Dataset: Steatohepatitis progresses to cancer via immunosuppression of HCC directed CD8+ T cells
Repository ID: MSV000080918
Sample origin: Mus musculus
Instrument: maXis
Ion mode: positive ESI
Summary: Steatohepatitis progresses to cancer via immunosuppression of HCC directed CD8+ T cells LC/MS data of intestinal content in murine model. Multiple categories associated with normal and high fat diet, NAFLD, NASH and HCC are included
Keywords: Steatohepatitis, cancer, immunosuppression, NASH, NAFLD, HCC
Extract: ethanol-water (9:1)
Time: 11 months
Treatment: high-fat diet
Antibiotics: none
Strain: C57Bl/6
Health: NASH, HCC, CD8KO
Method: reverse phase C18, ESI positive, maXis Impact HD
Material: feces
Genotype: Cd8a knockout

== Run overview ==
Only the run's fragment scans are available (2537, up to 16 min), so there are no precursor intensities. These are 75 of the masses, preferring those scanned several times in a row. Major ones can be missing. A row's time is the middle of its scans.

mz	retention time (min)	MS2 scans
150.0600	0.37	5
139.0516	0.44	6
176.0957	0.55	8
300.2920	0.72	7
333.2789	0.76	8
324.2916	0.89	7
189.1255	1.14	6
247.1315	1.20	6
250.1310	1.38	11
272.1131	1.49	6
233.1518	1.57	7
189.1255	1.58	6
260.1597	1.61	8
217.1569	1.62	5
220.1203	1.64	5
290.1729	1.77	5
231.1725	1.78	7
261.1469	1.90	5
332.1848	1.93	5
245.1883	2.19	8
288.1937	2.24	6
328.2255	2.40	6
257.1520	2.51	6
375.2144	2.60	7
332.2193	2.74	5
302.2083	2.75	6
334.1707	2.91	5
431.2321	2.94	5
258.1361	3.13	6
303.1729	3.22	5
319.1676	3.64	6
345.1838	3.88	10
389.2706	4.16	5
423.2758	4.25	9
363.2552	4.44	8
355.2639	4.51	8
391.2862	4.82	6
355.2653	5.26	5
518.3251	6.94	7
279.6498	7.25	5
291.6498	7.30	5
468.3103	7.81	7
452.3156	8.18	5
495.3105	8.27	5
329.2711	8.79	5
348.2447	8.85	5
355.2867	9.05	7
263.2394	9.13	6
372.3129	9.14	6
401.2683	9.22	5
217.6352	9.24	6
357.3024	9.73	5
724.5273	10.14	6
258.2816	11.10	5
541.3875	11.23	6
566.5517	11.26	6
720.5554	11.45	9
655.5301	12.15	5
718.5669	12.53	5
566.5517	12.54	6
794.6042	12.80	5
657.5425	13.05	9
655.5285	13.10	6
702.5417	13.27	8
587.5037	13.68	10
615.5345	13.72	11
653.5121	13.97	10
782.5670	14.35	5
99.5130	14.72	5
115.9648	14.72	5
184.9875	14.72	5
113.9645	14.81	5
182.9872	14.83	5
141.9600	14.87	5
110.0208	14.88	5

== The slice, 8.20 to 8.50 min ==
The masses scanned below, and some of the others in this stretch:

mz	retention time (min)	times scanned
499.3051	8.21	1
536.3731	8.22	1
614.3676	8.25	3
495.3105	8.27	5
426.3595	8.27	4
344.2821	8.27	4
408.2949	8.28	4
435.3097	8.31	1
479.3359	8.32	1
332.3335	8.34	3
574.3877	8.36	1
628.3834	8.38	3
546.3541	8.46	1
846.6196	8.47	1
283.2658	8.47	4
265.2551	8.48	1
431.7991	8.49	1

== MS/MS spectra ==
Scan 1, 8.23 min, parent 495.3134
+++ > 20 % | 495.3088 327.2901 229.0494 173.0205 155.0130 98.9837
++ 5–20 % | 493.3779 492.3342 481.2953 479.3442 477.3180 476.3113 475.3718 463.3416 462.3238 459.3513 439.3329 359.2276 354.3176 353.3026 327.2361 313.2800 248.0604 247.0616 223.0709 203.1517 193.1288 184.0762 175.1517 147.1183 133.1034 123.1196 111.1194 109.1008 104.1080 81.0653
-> A weak lead: LPG O-18:2, C24H47O8P, [M+H]+. This scan alone may not settle the call. Estimated probability 0.51.

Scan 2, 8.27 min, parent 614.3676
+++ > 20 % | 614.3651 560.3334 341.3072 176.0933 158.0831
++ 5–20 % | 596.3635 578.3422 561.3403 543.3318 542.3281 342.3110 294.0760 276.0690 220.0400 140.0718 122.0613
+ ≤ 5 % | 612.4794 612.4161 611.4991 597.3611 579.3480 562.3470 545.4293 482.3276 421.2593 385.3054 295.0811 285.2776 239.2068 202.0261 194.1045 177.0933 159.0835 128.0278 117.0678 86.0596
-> Losses from the precursor: 3 H2O to 560.3334. Formula candidates: C30H52N3O10+ 0.08.

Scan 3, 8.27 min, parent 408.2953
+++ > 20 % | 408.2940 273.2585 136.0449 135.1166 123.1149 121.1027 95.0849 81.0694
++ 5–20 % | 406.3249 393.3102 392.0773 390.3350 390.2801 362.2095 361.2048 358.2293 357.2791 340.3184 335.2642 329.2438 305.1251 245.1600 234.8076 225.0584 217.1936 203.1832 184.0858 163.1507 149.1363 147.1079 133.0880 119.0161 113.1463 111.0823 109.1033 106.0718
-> The ion is C24H42NO2S+. This scan alone may not settle the call.

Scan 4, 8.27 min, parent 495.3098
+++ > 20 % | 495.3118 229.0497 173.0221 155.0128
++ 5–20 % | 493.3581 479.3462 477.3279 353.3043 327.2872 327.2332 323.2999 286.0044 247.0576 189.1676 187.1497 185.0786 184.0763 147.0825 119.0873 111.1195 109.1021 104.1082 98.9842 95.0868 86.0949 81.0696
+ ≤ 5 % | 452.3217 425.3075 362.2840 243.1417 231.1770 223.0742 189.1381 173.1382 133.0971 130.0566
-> Fragment formulas: 353.3043 C22H41O3+, 173.0221 C3H10O6P+, 119.0873 C9H11+, 98.9842 H4O4P+, 95.0868 C7H11+, 81.0696 C6H9+. A weak lead: LPG O-18:2, C24H47O8P, [M+H]+. Estimated probability 0.55.

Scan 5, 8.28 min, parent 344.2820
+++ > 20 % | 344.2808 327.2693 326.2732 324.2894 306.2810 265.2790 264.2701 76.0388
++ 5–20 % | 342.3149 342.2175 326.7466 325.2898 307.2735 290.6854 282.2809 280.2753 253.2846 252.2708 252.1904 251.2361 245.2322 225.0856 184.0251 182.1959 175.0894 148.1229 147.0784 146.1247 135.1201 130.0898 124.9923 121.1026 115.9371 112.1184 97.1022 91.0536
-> Losses from the precursor: H2O to 326.2732. The ion is C19H38NO4+. This scan alone may not settle the call. Estimated probability 0.98.

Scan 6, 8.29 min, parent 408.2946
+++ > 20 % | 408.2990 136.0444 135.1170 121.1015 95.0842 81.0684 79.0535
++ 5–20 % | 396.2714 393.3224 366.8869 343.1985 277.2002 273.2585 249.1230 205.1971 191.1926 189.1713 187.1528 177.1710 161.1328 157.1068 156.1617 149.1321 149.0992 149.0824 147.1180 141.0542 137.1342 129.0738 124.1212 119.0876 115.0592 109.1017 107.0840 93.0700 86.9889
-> Ion C24H42NO2S+, likely [M+H]+ of C24H41NO2S; structure open. Estimated probability 0.90. Class: Prenol lipids. This scan alone may not settle the call.
Chance of each structure for C24H41NO2S [M+H]+: 0.26 COC(=O)C(N)CSCC=C(C)CCC=C(C)CCC=C(C)CCC=C(C)C; 0.04 COC(=O)C(CS)NCC=C(C)CCC=C(C)CCC=C(C)CCC=C(C)C; 0.03 COC(=O)C(N)CSC(C=C(C)CCC=C(C)C)CC=C(C)CCC=C(C)C; 0.67 something else

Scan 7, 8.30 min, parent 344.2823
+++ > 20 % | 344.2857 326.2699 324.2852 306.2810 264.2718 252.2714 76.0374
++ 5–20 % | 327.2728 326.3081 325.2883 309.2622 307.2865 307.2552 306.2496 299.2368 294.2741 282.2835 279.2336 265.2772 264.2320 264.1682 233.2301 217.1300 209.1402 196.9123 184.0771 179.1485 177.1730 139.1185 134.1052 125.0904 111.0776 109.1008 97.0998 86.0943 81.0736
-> Best ion formula, uncertain: C19H38NO4+. Estimated probability 0.57.

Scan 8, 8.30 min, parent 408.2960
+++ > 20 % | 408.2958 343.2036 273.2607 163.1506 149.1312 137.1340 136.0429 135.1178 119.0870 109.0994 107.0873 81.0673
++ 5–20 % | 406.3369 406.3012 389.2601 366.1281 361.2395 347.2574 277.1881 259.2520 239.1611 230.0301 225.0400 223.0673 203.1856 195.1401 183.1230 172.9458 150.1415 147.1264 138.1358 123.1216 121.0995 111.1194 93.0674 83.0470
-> The ion is C24H42NO2S+. This scan alone may not settle the call.

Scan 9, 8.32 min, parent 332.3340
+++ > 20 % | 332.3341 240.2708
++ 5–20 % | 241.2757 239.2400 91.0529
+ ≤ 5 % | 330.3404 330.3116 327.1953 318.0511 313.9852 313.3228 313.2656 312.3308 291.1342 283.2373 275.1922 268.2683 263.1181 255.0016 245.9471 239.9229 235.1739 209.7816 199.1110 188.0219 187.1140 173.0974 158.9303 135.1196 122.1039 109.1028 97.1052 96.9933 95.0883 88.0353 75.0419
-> Tentatively Benzyl-dimethyl-tetradecylammonium, CCCCCCCCCCCCCC[N+](C)(C)Cc1ccccc1 or a related isomer (C23H42N, [M]+).

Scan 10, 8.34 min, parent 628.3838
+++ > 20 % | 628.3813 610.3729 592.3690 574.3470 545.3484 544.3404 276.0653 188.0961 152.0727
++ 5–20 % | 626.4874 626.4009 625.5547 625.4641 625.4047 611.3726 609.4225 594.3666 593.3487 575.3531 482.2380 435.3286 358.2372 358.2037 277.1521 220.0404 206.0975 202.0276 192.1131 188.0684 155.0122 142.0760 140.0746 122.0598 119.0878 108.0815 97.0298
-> Losses from the precursor: H2O to 610.3729. Fragments with one fitting formula: 108.0815 C7H10N+, 97.0298 C5H5O2+. Formula candidates: C29H59NO11P+ 0.52. The first would be C29H58NO11P as [M+H]+.

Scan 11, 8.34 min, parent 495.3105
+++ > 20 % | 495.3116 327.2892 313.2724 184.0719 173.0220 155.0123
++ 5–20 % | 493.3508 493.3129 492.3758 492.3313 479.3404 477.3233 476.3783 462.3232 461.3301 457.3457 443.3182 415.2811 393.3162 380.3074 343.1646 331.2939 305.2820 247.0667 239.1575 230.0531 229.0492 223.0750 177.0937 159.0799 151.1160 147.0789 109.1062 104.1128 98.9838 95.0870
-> A weak lead: LPG O-18:2, C24H47O8P, [M+H]+. This scan alone may not settle the call. Estimated probability 0.51.

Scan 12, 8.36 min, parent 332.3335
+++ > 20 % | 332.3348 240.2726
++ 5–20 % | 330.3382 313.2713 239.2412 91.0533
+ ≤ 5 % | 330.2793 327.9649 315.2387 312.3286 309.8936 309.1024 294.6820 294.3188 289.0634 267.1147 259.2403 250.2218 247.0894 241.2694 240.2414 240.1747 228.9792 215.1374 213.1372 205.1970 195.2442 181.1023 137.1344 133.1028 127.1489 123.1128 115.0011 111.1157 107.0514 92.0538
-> The ion is C23H42N+. This scan alone may not settle the call.

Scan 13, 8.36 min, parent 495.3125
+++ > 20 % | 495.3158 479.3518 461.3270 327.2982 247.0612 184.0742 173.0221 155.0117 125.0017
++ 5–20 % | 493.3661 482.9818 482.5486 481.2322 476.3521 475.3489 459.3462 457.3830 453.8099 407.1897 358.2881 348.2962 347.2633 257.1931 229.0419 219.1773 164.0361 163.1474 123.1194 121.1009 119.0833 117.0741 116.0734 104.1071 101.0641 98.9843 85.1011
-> Losses from the precursor: H2S to 461.3270. Fragments with one fitting formula: 104.1071 C5H14NO+, 85.1011 C6H13+.

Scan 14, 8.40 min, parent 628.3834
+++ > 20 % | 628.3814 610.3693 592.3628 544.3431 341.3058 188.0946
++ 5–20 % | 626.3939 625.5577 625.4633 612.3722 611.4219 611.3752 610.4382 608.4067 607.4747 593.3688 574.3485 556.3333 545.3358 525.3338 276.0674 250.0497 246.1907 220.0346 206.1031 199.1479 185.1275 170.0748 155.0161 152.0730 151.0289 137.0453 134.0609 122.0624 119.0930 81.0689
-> Losses from the precursor: 2 H2O to 592.3628, 3 H2O to 574.3485.

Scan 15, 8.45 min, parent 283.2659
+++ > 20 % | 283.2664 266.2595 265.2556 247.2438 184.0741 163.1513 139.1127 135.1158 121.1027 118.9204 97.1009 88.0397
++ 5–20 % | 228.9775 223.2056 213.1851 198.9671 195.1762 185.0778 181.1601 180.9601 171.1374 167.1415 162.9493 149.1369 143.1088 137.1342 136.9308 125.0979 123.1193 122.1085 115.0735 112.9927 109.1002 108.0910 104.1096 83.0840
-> Losses from the precursor: H2O to 265.2556, 2 H2O to 247.2438. Fragments with one fitting formula: 137.1342 C10H17+, 125.0979 C8H13O+.

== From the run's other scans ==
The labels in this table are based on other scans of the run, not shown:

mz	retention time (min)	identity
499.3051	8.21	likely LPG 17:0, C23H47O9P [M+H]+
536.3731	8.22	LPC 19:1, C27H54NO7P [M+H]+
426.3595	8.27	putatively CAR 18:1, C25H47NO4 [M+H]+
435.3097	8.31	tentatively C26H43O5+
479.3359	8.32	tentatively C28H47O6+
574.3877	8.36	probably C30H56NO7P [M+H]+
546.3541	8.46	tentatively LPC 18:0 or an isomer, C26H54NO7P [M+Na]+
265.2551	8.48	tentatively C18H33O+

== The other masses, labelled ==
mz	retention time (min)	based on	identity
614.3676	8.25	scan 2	not assigned
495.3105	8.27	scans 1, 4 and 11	tentatively LPG O-18:2, C24H47O8P [M+H]+
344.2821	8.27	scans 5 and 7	probably C19H38NO4+
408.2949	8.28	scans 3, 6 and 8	probably C24H41NO2S [M+H]+
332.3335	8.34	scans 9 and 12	tentatively Benzyl-dimethyl-tetradecylammonium or an isomer, C23H42N [M]+, usually a lab contaminant
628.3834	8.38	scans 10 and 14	not assigned
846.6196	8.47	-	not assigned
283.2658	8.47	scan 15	not assigned
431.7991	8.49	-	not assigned